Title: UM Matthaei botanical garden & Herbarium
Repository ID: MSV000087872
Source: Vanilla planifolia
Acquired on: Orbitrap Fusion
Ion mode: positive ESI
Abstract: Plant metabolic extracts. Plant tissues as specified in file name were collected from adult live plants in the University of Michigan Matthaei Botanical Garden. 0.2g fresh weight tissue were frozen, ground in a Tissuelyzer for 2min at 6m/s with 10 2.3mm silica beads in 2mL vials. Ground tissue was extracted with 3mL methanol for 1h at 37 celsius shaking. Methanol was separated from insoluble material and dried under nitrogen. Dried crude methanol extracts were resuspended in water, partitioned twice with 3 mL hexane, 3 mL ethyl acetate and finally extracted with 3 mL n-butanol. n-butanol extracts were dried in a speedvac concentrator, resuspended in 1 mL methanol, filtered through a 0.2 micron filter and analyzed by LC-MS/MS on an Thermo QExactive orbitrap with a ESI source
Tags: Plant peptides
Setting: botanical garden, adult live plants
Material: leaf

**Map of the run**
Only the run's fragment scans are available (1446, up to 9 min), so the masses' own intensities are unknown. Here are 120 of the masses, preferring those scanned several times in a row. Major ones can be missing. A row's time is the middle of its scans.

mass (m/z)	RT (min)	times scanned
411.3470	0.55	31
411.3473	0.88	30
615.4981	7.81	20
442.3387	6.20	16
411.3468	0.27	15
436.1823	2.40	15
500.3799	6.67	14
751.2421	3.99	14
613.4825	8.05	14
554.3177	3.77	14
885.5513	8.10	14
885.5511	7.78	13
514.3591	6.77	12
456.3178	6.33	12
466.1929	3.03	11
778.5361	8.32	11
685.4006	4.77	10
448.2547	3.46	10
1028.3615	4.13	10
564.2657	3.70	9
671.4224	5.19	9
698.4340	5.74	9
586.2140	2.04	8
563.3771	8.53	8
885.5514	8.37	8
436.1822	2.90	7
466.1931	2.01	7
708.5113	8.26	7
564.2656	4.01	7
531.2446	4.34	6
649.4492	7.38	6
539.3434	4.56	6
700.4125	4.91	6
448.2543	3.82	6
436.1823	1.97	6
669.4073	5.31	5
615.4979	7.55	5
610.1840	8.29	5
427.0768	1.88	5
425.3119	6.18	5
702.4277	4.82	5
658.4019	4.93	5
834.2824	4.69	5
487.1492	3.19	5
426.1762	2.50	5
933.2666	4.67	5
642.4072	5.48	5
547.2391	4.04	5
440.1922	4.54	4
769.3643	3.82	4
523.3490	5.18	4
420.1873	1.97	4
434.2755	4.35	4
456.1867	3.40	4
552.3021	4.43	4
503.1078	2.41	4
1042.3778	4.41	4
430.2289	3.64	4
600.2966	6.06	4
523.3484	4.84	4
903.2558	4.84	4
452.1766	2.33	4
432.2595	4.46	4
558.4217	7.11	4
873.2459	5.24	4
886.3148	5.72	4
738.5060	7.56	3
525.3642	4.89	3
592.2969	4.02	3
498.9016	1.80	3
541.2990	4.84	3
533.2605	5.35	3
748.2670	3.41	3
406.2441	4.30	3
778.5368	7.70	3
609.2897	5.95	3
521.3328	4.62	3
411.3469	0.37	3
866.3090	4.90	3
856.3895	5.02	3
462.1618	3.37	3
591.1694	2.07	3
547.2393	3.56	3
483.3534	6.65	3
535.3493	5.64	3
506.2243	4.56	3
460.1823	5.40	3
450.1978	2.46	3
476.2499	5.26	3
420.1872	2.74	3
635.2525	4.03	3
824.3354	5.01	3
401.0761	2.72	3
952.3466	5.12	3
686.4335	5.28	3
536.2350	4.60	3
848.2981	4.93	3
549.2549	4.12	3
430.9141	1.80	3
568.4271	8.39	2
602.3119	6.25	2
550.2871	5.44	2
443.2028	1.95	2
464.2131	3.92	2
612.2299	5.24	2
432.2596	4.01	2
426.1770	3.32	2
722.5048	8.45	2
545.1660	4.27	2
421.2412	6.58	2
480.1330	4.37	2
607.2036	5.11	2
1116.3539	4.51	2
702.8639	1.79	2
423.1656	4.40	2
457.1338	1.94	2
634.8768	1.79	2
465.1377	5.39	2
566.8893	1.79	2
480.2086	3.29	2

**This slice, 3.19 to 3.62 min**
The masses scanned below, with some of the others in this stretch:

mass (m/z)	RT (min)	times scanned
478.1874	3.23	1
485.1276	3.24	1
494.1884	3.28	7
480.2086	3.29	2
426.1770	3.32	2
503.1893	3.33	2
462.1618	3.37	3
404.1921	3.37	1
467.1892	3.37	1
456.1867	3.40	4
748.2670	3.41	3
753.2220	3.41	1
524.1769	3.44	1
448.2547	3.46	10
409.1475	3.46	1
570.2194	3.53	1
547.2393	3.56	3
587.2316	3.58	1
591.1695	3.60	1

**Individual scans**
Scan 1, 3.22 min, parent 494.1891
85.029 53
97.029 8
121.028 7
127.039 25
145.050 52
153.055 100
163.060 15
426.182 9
Ion C20H32NO13+, likely [M+NH4]+ of C20H28O13; structure open. (p = 0.97).
Annotated peaks:
163.060: C6H11O5+
153.055: C8H9O3+
145.050: C6H9O4+
127.039: C6H7O3+
121.028: C7H5O2+
97.029: C5H5O2+
85.029: C4H5O2+

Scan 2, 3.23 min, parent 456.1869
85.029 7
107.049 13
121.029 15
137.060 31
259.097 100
Ion C21H30NO10+, likely [M+NH4]+ of C21H26O10; structure open. (p = 0.96).
Annotated peaks:
259.097: C15H15O4+
137.060: C8H9O2+
121.029: C7H5O2+
107.049: C7H7O+
85.029: C4H5O2+

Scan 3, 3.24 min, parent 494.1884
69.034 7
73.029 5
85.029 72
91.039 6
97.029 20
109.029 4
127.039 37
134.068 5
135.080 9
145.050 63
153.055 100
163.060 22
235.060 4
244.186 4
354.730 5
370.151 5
Ion C20H32NO13+, likely [M+NH4]+ of C20H28O13; structure open. (p = 0.99).
Annotated peaks:
370.151: C17H24NO8+
235.060: C12H11O5+
163.060: C6H11O5+
153.055: C8H9O3+
145.050: C6H9O4+
135.080: C9H11O+
127.039: C6H7O3+
109.029: C6H5O2+
97.029: C5H5O2+
91.039: C3H7O3+
85.029: C4H5O2+
73.029: C3H5O2+
69.034: C4H5O+
Chance of each structure for C20H28O13 [M+NH4]+:
COC(=O)c1ccc(OC2OC(CO)C(O)C(O)C2OC2OC(CO)C(O)C(O)C2O)cc1, p=0.09
COC(=O)c1ccc(OC2OC(CO)C(OC3OC(CO)C(O)C(O)C3O)C(O)C2O)cc1, p=0.07
COC(=O)c1ccccc1OC1OC(COC2OC(CO)C(O)C(O)C2O)C(O)C(O)C1O (in silico), p=0.07
COC(=O)c1ccccc1OC1OC(CO)C(O)C(O)C1OC1OC(CO)C(O)C(O)C1O, p=0.04
COC(=O)c1ccccc1OC1OC(CO)C(OC2OC(CO)C(O)C(O)C2O)C(O)C1O, p=0.03
not listed, p=0.70

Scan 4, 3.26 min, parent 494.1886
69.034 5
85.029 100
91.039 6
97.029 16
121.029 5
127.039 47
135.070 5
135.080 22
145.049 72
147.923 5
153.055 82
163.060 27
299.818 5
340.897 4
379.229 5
Ion C20H32NO13+, likely [M+NH4]+ of C20H28O13; structure open. (p = 0.99).
Annotated peaks:
163.060: C6H11O5+
153.055: C8H9O3+
145.049: C6H9O4+
135.080: C9H11O+
127.039: C6H7O3+
121.029: C7H5O2+
97.029: C5H5O2+
91.039: C3H7O3+
85.029: C4H5O2+
69.034: C4H5O+
Chance of each structure for C20H28O13 [M+NH4]+:
COC(=O)c1ccc(OC2OC(CO)C(O)C(O)C2OC2OC(CO)C(O)C(O)C2O)cc1, p=0.09
COC(=O)c1ccc(OC2OC(CO)C(OC3OC(CO)C(O)C(O)C3O)C(O)C2O)cc1, p=0.07
COC(=O)c1ccccc1OC1OC(COC2OC(CO)C(O)C(O)C2O)C(O)C(O)C1O (in silico), p=0.07
COC(=O)c1ccccc1OC1OC(CO)C(O)C(O)C1OC1OC(CO)C(O)C(O)C1O, p=0.04
COC(=O)c1ccccc1OC1OC(CO)C(OC2OC(CO)C(O)C(O)C2O)C(O)C1O, p=0.03
not listed, p=0.70

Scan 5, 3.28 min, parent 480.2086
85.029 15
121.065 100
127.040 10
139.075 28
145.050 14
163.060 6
Ion C20H34NO12+, likely [M+NH4]+ of C20H30O12; structure open. (p = 0.99).
Annotated peaks:
163.060: C6H11O5+
145.050: C6H9O4+
139.075: C8H11O2+
127.040: C6H7O3+
121.065: C8H9O+
85.029: C4H5O2+

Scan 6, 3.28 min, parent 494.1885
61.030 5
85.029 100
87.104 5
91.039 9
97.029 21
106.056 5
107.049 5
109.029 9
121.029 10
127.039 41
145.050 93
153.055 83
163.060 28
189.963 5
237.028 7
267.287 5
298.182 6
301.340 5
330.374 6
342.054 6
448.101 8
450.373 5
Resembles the [M+NH4]+ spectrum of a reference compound (C=CCc1ccc(OC2OC(COC3OC(CO)C(O)C(O)C3O)C(O)C(O)C2O)c(O)c1, m/z 492.2076); the precursor differs by +O -CH2. Formula C20H28O13, [M+NH4]+. The formula is firmer than the structure.
Annotated peaks:
163.060: C6H11O5+
153.055: C8H9O3+
145.050: C6H9O4+
127.039: C6H7O3+
109.029: C6H5O2+
107.049: C7H7O+
97.029: C5H5O2+
91.039: C3H7O3+
85.029: C4H5O2+

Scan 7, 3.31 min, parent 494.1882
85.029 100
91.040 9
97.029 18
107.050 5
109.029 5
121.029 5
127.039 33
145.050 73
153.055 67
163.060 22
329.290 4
Level 3: related to the [M+NH4]+ ion of Glucopyranoside, 2-hydroxy-4-(2-propen-1-yl)phenyl 6-O-beta-D-glucopyranosyl-, CC=Cc1ccc(OC2OC(COC3OC(CO)C(O)C(O)C3O)C(O)C(O)C2O)c(O)c1, with +O -CH2 (+1.9793 Da). Likely C20H28O13, observed as [M+NH4]+. Treat the relationship as a lead only.
Annotated peaks:
163.060: C6H11O5+
153.055: C8H9O3+
145.050: C6H9O4+
127.039: C6H7O3+
109.029: C6H5O2+
107.050: C7H7O+
97.029: C5H5O2+
91.040: C3H7O3+
85.029: C4H5O2+

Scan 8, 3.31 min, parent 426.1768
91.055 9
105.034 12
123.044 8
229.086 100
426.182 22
Ion C20H28NO9+, likely [M+NH4]+ of C20H24O9; structure open. (p = 0.98).
Annotated peaks:
229.086: C14H13O3+
123.044: C7H7O2+
105.034: C7H5O+
91.055: C7H7+

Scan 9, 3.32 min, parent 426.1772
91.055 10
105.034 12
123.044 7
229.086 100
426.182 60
Low-mass fragments fit 123.044 C7H7O2+, 91.055 C7H7+. Formula: undetermined. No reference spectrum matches.

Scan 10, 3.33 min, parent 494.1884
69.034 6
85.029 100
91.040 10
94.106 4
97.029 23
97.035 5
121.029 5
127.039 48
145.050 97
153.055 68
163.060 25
Ion C20H32NO13+, likely [M+NH4]+ of C20H28O13; structure open. (p = 1.00).
Annotated peaks:
163.060: C6H11O5+
153.055: C8H9O3+
145.050: C6H9O4+
127.039: C6H7O3+
121.029: C7H5O2+
97.029: C5H5O2+
91.040: C3H7O3+
85.029: C4H5O2+
69.034: C4H5O+
Chance of each structure for C20H28O13 [M+NH4]+:
COC(=O)c1ccc(OC2OC(CO)C(O)C(O)C2OC2OC(CO)C(O)C(O)C2O)cc1, p=0.09
COC(=O)c1ccc(OC2OC(CO)C(OC3OC(CO)C(O)C(O)C3O)C(O)C2O)cc1, p=0.07
COC(=O)c1ccccc1OC1OC(COC2OC(CO)C(O)C(O)C2O)C(O)C(O)C1O (in silico), p=0.07
COC(=O)c1ccccc1OC1OC(CO)C(O)C(O)C1OC1OC(CO)C(O)C(O)C1O, p=0.04
COC(=O)c1ccccc1OC1OC(CO)C(OC2OC(CO)C(O)C(O)C2O)C(O)C1O, p=0.03
not listed, p=0.70

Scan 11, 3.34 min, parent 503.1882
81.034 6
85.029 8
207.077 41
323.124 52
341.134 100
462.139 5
Ion C21H31N2O12+, likely [M+H]+ of C21H30N2O12; structure open. (p = 0.78).
Annotated peaks:
341.134: C15H21N2O7+
323.124: C15H19N2O6+
207.077: C10H11N2O3+
85.029: C4H5O2+
81.034: C5H5O+

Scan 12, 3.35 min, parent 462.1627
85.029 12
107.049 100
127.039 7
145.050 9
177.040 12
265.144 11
Tentative composition C19H28NO12+. (p = 0.53).
Annotated peaks:
265.144: C15H21O4+
177.040: C6H9O6+
145.050: C6H9O4+
127.039: C6H7O3+
107.049: C7H7O+
85.029: C4H5O2+

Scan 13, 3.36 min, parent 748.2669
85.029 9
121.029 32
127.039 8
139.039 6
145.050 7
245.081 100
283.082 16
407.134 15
Ion C32H46NO19+, likely [M+NH4]+ of C32H42O19; structure open. (p = 0.99).
Annotated peaks:
407.134: C20H23O9+
283.082: C13H15O7+
245.081: C14H13O4+
145.050: C6H9O4+
139.039: C7H7O3+
127.039: C6H7O3+
121.029: C7H5O2+
85.029: C4H5O2+
Chance of each structure for C32H42O19 [M+NH4]+:
OCC1OC(OCC2OC(Oc3cc(O)cc(C=Cc4ccc(OC5OC(CO)C(O)C(O)C5O)cc4O)c3)C(O)C(O)C2O)C(O)C(O)C1O, p=0.06
O=C(OCc1ccccc1OC1OC(CO)C(O)C(O)C1O)c1ccccc1OC1OC(COC2OC(CO)C(O)C(O)C2O)C(O)C(O)C1O (in silico), p=0.05
not listed, p=0.89

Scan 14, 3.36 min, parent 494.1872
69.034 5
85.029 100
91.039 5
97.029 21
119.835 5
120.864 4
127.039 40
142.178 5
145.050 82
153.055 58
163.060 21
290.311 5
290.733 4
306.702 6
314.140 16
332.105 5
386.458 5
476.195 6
Ion C20H32NO13+, likely [M+NH4]+ of C20H28O13; structure open. (p = 0.98).
Annotated peaks:
314.140: C18H20NO4+
163.060: C6H11O5+
153.055: C8H9O3+
145.050: C6H9O4+
127.039: C6H7O3+
97.029: C5H5O2+
91.039: C3H7O3+
85.029: C4H5O2+
69.034: C4H5O+
Chance of each structure for C20H28O13 [M+NH4]+:
COC(=O)c1ccc(OC2OC(CO)C(O)C(O)C2OC2OC(CO)C(O)C(O)C2O)cc1, p=0.09
COC(=O)c1ccc(OC2OC(CO)C(OC3OC(CO)C(O)C(O)C3O)C(O)C2O)cc1, p=0.07
COC(=O)c1ccccc1OC1OC(COC2OC(CO)C(O)C(O)C2O)C(O)C(O)C1O (in silico), p=0.07
COC(=O)c1ccccc1OC1OC(CO)C(O)C(O)C1OC1OC(CO)C(O)C(O)C1O, p=0.04
COC(=O)c1ccccc1OC1OC(CO)C(OC2OC(CO)C(O)C(O)C2O)C(O)C1O, p=0.03
not listed, p=0.70

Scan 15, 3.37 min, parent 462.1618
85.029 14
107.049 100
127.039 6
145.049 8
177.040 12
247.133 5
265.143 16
Tentative composition C19H28NO12+. (p = 0.53).
Annotated peaks:
265.143: C15H21O4+
247.133: C15H19O3+
177.040: C6H9O6+
145.049: C6H9O4+
127.039: C6H7O3+
107.049: C7H7O+
85.029: C4H5O2+

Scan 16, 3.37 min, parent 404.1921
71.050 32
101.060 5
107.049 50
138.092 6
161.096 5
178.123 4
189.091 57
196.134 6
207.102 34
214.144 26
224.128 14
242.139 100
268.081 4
Tentative composition C18H30NO9+. (p = 0.53).
Annotated peaks:
242.139: C12H20NO4+
224.128: C12H18NO3+
214.144: C11H20NO3+
207.102: C12H15O3+
196.134: C11H18NO2+
189.091: C12H13O2+
178.123: C11H16NO+
161.096: C11H13O+
107.049: C7H7O+
101.060: C5H9O2+
71.050: C4H7O+

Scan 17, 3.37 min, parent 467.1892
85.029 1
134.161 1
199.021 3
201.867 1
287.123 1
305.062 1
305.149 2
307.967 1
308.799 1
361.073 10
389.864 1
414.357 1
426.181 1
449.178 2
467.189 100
Tentative composition C21H32NaO10+.

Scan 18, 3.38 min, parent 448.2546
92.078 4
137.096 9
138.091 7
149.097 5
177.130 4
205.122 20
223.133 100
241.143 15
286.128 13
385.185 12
Ion C21H38NO9+, likely [M+NH4]+ of C21H34O9; structure open. (p = 0.95).
Annotated peaks:
385.185: C19H29O8+
286.128: C13H20NO6+
241.143: C13H21O4+
223.133: C13H19O3+
205.122: C13H17O2+
149.097: C10H13O+
137.096: C9H13O+

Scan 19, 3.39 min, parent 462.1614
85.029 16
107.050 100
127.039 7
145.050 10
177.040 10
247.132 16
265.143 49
Tentative composition C19H28NO12+. (p = 0.53).
Annotated peaks:
265.143: C15H21O4+
247.132: C15H19O3+
177.040: C6H9O6+
145.050: C6H9O4+
127.039: C6H7O3+
107.050: C7H7O+
85.029: C4H5O2+

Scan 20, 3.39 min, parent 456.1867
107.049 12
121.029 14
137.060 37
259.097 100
Ion C21H30NO10+, likely [M+NH4]+ of C21H26O10; structure open. (p = 0.96).
Annotated peaks:
259.097: C15H15O4+
137.060: C8H9O2+
121.029: C7H5O2+
107.049: C7H7O+

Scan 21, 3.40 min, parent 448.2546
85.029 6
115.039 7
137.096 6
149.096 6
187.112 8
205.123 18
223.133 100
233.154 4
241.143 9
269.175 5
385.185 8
Ion C21H38NO9+, likely [M+NH4]+ of C21H34O9; structure open. (p = 0.96).
Annotated peaks:
385.185: C19H29O8+
269.175: C15H25O4+
241.143: C13H21O4+
233.154: C15H21O2+
223.133: C13H19O3+
205.123: C13H17O2+
187.112: C13H15O+
149.096: C10H13O+
137.096: C9H13O+
115.039: C5H7O3+
85.029: C4H5O2+

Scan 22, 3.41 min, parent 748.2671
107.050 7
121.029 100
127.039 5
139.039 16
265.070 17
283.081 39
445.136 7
Ion C32H46NO19+, likely [M+NH4]+ of C32H42O19; structure open. (p = 0.90).
Annotated peaks:
445.136: C19H25O12+
283.081: C13H15O7+
265.070: C13H13O6+
139.039: C7H7O3+
127.039: C6H7O3+
121.029: C7H5O2+
107.050: C7H7O+

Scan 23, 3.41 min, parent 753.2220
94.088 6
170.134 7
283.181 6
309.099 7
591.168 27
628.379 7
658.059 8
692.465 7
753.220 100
Comes out with scan 13, and together they fit one molecule, C32H42O19, as [M+NH4]+ there and [M+Na]+ here. So this ion is probably C32H42NaO19+.

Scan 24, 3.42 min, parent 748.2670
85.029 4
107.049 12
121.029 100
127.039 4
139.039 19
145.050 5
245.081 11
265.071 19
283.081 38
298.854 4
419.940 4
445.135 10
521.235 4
Ion C32H46NO19+, likely [M+NH4]+ of C32H42O19; structure open. (p = 0.90). Class: Organooxygen compounds.
Annotated peaks:
445.135: C19H25O12+
283.081: C13H15O7+
265.071: C13H13O6+
245.081: C14H13O4+
145.050: C6H9O4+
139.039: C7H7O3+
127.039: C6H7O3+
121.029: C7H5O2+
107.049: C7H7O+
85.029: C4H5O2+

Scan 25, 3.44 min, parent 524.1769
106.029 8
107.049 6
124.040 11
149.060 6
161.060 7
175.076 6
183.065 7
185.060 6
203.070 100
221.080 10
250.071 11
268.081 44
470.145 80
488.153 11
Tentative composition C24H30NO12+. (p = 0.87).
Annotated peaks:
470.145: C24H24NO9+
268.081: C12H14NO6+
250.071: C12H12NO5+
221.080: C12H13O4+
203.070: C12H11O3+
185.060: C12H9O2+
183.065: C9H11O4+
175.076: C11H11O2+
161.060: C10H9O2+
149.060: C9H9O2+
107.049: C7H7O+

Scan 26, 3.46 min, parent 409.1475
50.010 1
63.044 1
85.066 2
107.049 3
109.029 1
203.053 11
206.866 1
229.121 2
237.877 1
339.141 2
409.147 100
Tentative composition C18H26NaO9+. (p = 0.52).
Annotated peaks:
409.147: C18H26NaO9+ precursor
339.141: C15H24NaO7+
229.121: C13H18NaO2+
203.053: C6H12NaO6+
109.029: C6H5O2+
107.049: C7H7O+
85.066: C5H9O+
63.044: C2H7O2+

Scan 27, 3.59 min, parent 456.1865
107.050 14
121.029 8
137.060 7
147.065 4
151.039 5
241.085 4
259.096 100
Ion C21H30NO10+, likely [M+NH4]+ of C21H26O10; structure open. (p = 0.94).
Annotated peaks:
259.096: C15H15O4+
151.039: C8H7O3+
147.065: C6H11O4+
137.060: C8H9O2+
121.029: C7H5O2+
107.050: C7H7O+

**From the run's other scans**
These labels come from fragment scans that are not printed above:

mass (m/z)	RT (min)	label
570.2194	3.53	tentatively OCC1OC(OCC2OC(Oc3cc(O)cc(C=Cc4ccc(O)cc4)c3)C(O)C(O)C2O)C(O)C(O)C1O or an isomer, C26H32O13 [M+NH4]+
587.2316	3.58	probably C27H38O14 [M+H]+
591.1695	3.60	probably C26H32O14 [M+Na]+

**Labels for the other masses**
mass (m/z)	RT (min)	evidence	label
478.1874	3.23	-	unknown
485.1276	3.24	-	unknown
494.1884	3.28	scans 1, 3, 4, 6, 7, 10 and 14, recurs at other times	probably C20H28O13 [M+NH4]+ (perhaps background, or a peak's tail)
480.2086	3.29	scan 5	probably C20H30O12 [M+NH4]+
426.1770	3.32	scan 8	probably C20H24O9 [M+NH4]+
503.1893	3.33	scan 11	probably C21H30N2O12 [M+H]+
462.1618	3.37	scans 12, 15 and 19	tentatively C19H28NO12+
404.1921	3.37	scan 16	tentatively C18H30NO9+
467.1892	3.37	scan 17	tentatively C21H32NaO10+
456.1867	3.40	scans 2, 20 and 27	probably C21H26O10 [M+NH4]+
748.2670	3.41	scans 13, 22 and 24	probably C32H42O19 [M+NH4]+
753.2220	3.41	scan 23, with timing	probably [M+Na]+ of the molecule that gives 748.2670 (C32H42O19)
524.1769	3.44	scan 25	tentatively C24H30NO12+
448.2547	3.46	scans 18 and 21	probably C21H34O9 [M+NH4]+
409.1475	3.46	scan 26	tentatively C18H26NaO9+
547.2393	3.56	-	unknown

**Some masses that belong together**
- At 3.41 min, 2 masses probably come from one molecule, C32H42O19: 748.2670 [M+NH4]+ and 753.2220 [M+Na]+.